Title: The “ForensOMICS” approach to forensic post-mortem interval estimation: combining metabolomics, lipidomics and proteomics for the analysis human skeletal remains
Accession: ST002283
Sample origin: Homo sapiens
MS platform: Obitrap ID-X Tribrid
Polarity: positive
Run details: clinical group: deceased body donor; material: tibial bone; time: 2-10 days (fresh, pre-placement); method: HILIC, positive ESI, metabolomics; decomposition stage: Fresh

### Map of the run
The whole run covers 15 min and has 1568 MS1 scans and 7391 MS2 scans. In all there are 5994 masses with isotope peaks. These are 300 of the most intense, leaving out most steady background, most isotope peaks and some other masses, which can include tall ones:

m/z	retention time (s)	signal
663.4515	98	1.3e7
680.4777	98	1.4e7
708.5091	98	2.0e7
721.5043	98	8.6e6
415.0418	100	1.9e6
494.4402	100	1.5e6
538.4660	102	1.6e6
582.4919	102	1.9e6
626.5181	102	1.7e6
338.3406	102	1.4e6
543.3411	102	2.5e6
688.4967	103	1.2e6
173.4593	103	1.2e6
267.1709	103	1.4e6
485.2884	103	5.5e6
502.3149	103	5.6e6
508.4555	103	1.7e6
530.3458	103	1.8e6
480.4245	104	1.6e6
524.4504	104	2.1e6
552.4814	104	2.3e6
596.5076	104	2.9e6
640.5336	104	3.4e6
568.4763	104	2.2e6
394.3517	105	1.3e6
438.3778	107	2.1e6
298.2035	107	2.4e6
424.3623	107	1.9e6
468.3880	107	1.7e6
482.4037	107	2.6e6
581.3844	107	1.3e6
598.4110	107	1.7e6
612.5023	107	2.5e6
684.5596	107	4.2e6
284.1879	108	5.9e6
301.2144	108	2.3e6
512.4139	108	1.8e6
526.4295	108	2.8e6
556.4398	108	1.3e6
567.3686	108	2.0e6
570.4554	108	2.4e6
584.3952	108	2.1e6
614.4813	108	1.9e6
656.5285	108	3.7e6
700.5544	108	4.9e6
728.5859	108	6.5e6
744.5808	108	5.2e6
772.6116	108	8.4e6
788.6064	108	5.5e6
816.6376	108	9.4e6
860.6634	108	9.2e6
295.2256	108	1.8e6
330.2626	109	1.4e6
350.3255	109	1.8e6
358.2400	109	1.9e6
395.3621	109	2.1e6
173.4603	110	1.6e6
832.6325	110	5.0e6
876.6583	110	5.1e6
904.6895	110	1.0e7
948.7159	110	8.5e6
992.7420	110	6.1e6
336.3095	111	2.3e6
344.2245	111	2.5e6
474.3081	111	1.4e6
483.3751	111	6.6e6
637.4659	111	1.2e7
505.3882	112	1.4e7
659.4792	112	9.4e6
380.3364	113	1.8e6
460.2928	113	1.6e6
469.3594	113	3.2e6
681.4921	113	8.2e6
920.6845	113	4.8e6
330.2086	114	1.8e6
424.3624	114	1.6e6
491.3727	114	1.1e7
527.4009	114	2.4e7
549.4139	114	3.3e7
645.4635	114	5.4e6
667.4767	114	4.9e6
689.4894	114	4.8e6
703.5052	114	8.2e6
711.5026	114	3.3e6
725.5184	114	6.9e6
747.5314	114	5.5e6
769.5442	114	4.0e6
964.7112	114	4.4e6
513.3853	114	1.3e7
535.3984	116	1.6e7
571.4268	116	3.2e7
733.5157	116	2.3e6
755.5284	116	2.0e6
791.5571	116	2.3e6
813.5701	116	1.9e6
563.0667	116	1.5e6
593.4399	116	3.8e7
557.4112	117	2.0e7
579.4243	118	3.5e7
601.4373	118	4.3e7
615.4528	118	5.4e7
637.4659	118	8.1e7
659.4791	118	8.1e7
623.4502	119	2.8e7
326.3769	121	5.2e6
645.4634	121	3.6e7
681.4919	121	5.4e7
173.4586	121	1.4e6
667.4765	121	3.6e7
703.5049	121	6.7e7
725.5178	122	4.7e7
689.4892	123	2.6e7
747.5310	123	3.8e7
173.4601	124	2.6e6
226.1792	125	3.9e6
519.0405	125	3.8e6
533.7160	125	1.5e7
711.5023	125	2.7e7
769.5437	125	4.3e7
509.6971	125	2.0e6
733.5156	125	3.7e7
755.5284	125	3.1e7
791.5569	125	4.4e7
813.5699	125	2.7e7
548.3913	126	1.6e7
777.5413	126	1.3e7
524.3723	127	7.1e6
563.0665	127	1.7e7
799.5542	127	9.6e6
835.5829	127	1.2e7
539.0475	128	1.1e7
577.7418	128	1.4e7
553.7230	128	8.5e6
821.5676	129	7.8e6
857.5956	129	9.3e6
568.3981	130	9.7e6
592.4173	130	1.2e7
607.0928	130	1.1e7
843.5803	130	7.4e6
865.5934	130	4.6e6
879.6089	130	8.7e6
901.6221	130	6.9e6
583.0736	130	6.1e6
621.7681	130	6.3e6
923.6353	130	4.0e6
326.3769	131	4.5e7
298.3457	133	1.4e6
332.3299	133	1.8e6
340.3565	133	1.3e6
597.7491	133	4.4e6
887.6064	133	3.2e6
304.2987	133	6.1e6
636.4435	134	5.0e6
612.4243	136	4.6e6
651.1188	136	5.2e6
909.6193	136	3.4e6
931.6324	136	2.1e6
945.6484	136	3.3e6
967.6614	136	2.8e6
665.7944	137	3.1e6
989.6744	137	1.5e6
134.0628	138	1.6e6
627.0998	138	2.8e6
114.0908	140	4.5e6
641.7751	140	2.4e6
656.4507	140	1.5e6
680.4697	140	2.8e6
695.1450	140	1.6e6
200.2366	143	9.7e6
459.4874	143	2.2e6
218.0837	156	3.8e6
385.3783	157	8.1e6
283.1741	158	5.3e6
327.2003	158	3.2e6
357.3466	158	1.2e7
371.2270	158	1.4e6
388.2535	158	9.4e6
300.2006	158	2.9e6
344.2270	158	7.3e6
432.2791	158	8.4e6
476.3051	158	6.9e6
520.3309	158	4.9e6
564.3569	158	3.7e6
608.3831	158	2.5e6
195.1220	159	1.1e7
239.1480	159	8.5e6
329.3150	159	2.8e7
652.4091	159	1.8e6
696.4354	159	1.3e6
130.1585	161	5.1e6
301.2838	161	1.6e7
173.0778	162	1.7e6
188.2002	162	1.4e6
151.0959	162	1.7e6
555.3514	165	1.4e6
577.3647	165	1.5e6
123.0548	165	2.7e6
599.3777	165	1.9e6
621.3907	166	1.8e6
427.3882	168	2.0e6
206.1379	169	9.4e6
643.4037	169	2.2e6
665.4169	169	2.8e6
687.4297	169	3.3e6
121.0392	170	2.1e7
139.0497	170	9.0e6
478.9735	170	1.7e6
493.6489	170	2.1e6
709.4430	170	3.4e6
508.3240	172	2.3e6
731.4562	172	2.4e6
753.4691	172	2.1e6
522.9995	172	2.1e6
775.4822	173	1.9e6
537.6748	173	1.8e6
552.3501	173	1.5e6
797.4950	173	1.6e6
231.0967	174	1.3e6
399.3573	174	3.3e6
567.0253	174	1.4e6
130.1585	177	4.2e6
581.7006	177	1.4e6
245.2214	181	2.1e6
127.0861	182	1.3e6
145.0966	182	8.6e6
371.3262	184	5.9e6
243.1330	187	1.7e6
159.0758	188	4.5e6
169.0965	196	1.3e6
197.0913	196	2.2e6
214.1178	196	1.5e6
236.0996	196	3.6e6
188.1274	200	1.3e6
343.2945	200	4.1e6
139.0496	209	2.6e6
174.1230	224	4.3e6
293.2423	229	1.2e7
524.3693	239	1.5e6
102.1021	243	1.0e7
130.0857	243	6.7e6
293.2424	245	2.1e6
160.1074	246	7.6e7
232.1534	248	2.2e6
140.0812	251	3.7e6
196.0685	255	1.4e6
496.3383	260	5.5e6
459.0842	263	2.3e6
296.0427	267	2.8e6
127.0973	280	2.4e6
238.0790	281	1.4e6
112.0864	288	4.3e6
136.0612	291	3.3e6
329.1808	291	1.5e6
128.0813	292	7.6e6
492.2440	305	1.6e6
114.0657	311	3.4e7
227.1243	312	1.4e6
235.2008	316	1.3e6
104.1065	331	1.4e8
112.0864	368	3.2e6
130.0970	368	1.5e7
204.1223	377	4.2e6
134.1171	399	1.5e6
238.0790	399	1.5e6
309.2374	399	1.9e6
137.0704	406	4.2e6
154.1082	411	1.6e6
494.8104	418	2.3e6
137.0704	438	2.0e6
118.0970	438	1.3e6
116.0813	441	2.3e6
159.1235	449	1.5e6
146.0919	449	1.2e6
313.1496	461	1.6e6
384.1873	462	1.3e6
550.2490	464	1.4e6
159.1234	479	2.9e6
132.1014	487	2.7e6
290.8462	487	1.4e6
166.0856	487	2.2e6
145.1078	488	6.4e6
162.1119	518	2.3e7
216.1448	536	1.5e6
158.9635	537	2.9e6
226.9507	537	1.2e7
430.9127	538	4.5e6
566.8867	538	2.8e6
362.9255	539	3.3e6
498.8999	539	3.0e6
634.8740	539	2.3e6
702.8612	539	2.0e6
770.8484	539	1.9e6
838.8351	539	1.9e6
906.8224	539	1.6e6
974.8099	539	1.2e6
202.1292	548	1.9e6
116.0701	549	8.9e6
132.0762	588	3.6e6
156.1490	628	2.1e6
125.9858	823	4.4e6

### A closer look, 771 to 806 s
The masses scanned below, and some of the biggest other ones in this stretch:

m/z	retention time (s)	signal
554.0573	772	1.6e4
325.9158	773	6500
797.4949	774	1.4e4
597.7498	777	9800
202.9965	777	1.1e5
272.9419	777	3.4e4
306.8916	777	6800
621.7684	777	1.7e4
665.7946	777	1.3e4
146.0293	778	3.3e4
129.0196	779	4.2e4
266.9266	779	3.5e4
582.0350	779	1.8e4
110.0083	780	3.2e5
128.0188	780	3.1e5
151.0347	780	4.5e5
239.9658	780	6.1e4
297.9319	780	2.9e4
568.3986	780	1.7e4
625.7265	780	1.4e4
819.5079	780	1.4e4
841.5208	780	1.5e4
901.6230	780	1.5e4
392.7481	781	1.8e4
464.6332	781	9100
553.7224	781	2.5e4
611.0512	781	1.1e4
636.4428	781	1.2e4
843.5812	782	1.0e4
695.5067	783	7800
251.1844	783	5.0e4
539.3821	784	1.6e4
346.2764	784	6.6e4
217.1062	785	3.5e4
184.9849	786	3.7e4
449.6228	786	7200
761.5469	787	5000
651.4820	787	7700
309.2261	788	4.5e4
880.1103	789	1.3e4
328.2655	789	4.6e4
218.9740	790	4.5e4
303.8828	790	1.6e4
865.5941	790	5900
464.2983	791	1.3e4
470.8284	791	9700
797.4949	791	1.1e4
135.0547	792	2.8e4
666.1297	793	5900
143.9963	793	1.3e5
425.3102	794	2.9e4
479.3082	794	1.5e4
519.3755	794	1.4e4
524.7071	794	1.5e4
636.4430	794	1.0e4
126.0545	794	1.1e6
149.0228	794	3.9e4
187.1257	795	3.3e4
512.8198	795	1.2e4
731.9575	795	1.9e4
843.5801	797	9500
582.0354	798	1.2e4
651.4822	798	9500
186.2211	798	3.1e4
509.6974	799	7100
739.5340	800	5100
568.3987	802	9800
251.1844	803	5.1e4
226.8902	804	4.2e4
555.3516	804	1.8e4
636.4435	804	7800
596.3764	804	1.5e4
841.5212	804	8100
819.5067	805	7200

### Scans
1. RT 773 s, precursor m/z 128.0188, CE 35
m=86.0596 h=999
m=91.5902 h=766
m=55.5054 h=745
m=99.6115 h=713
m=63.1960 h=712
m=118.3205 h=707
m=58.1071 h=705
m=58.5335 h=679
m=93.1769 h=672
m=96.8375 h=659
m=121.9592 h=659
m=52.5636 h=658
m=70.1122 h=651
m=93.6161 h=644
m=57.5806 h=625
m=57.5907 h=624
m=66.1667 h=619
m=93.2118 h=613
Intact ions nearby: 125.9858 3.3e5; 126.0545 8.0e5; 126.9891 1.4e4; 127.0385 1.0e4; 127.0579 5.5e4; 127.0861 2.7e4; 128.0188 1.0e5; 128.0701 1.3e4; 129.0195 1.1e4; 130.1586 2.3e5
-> Likely magnesium adduct ion: MgC3H6NO3+. A better scan would help confirm this.

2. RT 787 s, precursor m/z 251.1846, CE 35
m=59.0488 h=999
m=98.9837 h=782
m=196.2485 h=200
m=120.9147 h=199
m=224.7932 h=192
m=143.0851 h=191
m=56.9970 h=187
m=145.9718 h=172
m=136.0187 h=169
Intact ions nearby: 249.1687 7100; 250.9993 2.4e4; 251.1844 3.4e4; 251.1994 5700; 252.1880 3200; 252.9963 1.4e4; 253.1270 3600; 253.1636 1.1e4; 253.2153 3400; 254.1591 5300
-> The ion is C12H27O5+. A better scan would help confirm this. Much of the strong signal is not assigned to this ion.

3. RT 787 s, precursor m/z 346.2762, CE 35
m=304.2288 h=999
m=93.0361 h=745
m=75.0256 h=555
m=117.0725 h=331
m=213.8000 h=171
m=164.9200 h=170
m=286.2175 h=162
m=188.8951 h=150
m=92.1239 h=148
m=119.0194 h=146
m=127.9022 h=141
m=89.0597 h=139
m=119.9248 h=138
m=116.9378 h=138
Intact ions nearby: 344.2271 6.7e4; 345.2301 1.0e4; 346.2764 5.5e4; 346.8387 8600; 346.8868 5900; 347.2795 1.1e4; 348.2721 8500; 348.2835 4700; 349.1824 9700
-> Neutral losses: C3H6 to 304.2288. Ranked ion formulas (unconfirmed): C19H40NO2S+, score 0.26.

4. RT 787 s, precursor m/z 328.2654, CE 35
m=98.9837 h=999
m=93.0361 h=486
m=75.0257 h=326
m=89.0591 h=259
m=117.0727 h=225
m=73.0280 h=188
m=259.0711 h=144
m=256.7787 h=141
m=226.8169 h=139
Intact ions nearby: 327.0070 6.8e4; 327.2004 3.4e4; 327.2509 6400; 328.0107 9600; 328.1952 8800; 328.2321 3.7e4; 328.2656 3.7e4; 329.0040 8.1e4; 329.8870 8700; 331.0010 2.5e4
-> Unknown. The spectrum may be mixed.

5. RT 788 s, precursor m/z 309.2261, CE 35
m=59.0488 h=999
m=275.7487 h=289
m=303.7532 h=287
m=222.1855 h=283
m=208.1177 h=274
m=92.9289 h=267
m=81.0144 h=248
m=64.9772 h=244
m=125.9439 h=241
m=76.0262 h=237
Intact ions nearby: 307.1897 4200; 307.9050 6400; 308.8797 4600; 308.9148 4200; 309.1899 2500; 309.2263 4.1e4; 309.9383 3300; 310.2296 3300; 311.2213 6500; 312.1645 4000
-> Tentative composition C15H33O6+. A better scan would help confirm this. Much of the strong signal is not assigned to this ion.

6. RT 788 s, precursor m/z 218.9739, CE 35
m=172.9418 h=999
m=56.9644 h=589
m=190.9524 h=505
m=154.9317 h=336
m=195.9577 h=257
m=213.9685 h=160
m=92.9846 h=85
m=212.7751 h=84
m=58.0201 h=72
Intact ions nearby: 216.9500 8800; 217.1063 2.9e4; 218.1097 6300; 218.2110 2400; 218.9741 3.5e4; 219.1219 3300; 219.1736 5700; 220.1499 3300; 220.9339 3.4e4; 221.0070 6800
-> Reads as inorganic or metal-containing ion.

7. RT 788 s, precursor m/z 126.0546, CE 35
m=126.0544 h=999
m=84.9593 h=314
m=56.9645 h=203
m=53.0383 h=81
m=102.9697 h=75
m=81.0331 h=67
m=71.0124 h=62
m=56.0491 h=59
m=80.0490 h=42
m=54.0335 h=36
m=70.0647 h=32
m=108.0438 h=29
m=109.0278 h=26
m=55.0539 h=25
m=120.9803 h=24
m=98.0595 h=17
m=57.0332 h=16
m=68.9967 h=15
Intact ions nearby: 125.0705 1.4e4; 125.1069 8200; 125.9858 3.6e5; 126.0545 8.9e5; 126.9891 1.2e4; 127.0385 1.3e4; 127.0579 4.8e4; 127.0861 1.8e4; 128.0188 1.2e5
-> Likely formula C6H7NO2 ([M+H]+, ion C6H8NO2+).

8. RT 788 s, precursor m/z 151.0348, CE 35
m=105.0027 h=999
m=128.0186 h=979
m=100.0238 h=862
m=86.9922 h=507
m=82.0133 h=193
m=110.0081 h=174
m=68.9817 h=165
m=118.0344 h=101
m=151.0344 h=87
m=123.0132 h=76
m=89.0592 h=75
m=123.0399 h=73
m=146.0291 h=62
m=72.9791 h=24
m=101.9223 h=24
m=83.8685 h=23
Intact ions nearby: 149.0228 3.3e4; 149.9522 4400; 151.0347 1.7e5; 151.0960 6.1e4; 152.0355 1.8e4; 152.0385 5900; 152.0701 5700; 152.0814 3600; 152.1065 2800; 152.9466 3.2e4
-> Likely magnesium adduct ion: MgC5H7N2O2+.

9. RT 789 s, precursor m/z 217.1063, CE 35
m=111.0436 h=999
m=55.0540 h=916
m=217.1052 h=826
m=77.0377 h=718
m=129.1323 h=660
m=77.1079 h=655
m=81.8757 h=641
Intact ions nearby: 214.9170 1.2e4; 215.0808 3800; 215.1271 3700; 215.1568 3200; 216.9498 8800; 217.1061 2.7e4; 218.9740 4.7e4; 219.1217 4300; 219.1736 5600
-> Likely formula C10H16O5 ([M+H]+, ion C10H17O5+). A better scan would help confirm this.
Annotated peaks: m/z 55.0540 C4H7+ | m/z 77.0377 C6H5+ | m/z 111.0436 C6H7O2+ | m/z 217.1052 precursor

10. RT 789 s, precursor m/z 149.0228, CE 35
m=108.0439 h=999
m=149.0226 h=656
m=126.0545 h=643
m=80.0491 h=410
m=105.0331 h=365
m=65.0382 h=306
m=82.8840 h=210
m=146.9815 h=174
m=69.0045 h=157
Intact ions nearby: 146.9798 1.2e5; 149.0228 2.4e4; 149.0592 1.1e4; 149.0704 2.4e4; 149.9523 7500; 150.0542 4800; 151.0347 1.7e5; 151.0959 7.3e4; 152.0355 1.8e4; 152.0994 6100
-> The ion is C8H5O3+. A better scan would help confirm this. Much of the strong signal is not assigned to this ion. The spectrum may be mixed.

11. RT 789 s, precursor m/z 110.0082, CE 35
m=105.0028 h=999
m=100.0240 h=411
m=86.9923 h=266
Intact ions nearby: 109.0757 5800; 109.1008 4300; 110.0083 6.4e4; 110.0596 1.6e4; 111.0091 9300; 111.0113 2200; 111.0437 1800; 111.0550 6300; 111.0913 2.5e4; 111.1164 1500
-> Likely magnesium adduct ion: MgC3H4NO2+.

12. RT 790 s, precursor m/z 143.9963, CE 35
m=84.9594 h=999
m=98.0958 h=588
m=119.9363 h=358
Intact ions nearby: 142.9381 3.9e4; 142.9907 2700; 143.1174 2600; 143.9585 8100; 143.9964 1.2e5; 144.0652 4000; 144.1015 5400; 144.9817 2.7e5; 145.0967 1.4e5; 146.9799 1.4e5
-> Reads as inorganic or metal-containing ion. A better scan would help confirm this.

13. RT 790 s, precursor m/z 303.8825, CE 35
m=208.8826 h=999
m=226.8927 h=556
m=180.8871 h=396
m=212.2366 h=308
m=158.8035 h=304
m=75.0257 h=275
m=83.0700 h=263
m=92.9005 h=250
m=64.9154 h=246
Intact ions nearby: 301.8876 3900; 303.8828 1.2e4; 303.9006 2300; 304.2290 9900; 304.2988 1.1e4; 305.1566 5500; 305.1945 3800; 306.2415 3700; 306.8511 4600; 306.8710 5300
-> Reads as inorganic or metal-containing ion. The spectrum may be mixed.

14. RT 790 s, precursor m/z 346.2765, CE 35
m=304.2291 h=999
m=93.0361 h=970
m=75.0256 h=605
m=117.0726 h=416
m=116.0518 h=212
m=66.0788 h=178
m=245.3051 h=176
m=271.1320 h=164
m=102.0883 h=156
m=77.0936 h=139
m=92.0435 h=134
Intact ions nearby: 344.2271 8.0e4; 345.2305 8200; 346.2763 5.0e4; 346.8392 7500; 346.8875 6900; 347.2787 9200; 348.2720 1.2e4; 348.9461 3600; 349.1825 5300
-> Neutral losses: C3H6 to 304.2291. Ranked ion formulas (unconfirmed): C19H40NO2S+, score 0.21.

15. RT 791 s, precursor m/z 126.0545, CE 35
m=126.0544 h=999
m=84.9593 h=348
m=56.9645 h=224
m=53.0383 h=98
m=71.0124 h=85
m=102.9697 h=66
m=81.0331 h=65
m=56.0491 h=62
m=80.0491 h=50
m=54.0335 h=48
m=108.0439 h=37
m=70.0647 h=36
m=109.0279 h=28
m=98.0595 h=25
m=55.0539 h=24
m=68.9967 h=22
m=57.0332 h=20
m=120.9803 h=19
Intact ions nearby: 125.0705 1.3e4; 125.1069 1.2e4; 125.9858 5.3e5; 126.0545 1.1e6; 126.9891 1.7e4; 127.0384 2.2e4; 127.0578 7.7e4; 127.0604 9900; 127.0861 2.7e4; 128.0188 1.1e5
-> Likely formula C6H7NO2 ([M+H]+, ion C6H8NO2+).

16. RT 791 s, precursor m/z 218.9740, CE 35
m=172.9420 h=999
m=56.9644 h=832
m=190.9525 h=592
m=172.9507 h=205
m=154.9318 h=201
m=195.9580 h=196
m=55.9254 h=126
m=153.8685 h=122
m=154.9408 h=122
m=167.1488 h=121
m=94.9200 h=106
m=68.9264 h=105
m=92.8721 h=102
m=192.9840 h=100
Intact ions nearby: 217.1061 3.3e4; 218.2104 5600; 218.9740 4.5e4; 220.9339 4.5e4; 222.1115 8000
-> Reads as inorganic or metal-containing ion.

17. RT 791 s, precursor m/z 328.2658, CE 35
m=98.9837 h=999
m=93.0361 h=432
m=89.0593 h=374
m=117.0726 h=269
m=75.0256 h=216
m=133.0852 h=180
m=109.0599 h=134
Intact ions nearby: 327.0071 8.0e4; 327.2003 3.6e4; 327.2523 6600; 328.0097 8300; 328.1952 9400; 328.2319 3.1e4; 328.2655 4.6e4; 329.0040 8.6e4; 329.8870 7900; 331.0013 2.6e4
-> Unassigned. The spectrum may be mixed.

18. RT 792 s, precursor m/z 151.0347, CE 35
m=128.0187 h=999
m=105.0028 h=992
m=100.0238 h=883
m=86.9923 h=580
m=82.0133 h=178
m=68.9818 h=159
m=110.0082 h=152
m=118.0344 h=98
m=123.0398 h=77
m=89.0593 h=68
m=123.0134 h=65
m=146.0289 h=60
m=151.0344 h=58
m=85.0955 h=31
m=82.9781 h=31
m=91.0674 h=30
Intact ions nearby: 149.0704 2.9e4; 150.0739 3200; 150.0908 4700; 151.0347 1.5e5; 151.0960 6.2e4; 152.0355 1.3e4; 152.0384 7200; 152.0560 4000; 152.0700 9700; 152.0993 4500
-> Likely magnesium adduct ion: MgC5H7N2O2+.

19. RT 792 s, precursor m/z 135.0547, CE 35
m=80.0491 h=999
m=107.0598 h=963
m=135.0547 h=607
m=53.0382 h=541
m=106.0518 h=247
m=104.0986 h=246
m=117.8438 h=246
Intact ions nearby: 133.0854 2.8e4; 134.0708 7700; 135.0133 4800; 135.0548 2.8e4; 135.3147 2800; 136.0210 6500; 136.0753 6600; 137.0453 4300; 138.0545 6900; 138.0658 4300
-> Likely formula C7H6N2O ([M+H]+, ion C7H7N2O+).
Annotated peaks: m/z 53.0382 C4H5+ (loss of C3H2N2O) | m/z 80.0491 C5H6N+ (loss of C2HNO) | m/z 106.0518 C6H6N2+• | m/z 107.0598 C6H7N2+ (loss of CO) | m/z 135.0547 precursor

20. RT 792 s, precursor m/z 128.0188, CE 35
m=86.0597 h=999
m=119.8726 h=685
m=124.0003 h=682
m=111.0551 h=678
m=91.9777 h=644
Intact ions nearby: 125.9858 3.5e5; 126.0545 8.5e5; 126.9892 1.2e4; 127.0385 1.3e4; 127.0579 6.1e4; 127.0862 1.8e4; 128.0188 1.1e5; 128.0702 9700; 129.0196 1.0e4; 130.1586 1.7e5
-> Likely magnesium adduct ion: MgC3H6NO3+. A better scan would help confirm this.

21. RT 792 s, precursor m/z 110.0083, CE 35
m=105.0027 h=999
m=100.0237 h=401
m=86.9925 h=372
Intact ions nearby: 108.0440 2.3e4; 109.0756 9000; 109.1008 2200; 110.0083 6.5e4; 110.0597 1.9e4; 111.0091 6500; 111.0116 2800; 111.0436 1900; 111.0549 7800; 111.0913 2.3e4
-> Likely magnesium adduct ion: MgC3H4NO2+.

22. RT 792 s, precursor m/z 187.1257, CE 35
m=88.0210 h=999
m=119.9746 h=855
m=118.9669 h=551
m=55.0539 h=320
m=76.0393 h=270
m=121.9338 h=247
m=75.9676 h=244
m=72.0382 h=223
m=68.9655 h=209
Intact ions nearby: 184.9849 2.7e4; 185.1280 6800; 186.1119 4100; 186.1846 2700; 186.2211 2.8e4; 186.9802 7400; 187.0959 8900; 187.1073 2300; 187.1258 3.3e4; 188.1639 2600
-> The ion is C9H19N2S+. A better scan would help confirm this. Much of the strong signal is not assigned to this ion.

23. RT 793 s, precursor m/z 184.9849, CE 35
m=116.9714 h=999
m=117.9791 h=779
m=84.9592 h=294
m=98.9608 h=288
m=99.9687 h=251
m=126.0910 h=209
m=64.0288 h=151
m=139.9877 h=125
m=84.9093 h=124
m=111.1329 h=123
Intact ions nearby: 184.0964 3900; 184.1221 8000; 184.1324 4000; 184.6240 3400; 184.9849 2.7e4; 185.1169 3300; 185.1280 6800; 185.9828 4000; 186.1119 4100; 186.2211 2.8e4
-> Reads as inorganic or metal-containing ion.

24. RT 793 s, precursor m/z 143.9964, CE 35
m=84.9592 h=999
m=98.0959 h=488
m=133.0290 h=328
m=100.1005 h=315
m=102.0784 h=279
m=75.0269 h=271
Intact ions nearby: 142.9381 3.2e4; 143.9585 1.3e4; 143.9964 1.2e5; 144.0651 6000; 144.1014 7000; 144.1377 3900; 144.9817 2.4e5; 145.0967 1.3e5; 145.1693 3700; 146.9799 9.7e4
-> Reads as inorganic or metal-containing ion. A better scan would help confirm this.

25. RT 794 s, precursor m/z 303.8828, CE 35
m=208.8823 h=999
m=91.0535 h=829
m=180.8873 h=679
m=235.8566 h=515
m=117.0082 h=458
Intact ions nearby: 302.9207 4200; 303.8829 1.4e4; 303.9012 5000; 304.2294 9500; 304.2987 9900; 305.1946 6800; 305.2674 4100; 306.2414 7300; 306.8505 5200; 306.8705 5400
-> Reads as inorganic or metal-containing ion. The spectrum may be mixed.

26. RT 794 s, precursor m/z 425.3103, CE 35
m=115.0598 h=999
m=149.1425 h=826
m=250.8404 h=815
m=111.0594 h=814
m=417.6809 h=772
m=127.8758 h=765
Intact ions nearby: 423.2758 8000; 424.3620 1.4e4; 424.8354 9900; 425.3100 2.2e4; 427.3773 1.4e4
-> Tentative composition C21H45O8+. A better scan would help confirm this. Much of the strong signal is not assigned to this ion.

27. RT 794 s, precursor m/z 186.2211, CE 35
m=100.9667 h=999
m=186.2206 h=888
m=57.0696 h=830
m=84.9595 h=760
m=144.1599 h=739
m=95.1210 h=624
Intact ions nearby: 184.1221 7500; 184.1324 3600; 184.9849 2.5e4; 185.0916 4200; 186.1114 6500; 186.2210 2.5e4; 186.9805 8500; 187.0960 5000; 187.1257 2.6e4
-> The ion is C12H28N+. A better scan would help confirm this. Much of the strong signal is not assigned to this ion.

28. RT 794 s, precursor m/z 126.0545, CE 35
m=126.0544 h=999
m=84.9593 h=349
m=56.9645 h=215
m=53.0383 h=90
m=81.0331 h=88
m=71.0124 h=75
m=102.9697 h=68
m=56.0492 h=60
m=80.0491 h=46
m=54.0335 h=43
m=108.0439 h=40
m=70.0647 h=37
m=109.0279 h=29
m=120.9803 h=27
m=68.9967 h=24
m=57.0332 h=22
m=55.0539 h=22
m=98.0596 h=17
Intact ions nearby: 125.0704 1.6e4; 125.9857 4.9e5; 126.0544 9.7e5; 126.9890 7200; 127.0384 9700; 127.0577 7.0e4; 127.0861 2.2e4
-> Likely formula C6H7NO2 ([M+H]+, ion C6H8NO2+).

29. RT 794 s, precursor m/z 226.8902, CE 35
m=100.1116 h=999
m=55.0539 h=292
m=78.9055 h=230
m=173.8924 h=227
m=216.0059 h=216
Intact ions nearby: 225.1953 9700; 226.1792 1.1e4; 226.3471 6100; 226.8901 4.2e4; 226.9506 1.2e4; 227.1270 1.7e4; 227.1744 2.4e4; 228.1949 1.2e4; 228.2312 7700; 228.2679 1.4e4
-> Unknown. The spectrum may be mixed.

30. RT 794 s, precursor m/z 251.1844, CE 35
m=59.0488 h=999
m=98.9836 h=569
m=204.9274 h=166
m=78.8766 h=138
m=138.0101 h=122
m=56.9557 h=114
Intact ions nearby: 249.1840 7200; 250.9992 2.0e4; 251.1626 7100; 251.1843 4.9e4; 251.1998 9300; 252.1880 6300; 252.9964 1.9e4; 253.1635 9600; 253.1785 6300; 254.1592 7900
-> The ion is C12H27O5+. A better scan would help confirm this.

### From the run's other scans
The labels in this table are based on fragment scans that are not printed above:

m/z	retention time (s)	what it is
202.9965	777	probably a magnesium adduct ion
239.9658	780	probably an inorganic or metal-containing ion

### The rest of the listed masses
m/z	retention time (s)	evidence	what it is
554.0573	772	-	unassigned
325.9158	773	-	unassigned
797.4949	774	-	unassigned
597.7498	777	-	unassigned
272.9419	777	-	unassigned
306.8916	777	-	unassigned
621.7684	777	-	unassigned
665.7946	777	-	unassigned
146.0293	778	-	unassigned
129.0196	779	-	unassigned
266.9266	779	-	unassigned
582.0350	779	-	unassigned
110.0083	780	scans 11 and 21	probably a magnesium adduct ion
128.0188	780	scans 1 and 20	probably a magnesium adduct ion
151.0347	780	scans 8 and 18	probably a magnesium adduct ion
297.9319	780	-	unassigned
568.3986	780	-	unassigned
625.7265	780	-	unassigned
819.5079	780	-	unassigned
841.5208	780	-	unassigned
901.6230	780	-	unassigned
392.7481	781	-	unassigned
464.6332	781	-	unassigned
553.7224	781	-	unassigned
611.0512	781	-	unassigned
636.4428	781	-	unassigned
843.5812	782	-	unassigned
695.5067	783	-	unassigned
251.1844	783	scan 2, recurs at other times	probably C12H27O5+ (the spectrum may be mixed) (perhaps background, or a peak's tail)
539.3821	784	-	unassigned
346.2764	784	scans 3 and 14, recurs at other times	unassigned (perhaps background, or a peak's tail)
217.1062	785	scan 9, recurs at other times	probably C10H16O5 [M+H]+ (perhaps background, or a peak's tail)
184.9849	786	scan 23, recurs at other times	probably an inorganic or metal-containing ion (perhaps background, or a peak's tail)
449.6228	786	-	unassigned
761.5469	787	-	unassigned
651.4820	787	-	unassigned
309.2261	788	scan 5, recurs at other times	tentatively C15H33O6+ (the spectrum may be mixed) (perhaps background, or a peak's tail)
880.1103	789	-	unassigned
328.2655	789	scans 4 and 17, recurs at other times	unassigned (perhaps background, or a peak's tail)
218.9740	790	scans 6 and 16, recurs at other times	probably an inorganic or metal-containing ion (perhaps background, or a peak's tail)
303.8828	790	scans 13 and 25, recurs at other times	probably an inorganic or metal-containing ion (perhaps background, or a peak's tail)
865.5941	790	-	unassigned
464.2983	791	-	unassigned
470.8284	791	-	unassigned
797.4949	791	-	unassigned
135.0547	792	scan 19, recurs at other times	probably C7H6N2O [M+H]+ (perhaps background, or a peak's tail)
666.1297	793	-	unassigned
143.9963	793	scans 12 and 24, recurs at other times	probably an inorganic or metal-containing ion (perhaps background, or a peak's tail)
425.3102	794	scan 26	tentatively C21H45O8+ (the spectrum may be mixed)
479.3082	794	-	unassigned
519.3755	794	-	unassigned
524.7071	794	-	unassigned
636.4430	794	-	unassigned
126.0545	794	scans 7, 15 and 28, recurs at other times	probably C6H7NO2 [M+H]+ (perhaps background, or a peak's tail)
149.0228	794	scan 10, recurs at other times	probably C8H5O3+ (the spectrum may be mixed) (perhaps background, or a peak's tail)
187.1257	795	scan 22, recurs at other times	probably C9H19N2S+ (the spectrum may be mixed) (perhaps background, or a peak's tail)
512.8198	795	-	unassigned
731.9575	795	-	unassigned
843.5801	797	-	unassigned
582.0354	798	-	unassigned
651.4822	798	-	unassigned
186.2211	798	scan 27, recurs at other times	probably C12H28N+ (the spectrum may be mixed) (perhaps background, or a peak's tail)
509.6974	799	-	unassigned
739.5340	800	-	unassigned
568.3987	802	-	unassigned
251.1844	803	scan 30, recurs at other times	probably C12H27O5+ (perhaps background, or a peak's tail)
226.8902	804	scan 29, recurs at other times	unassigned (perhaps background, or a peak's tail)
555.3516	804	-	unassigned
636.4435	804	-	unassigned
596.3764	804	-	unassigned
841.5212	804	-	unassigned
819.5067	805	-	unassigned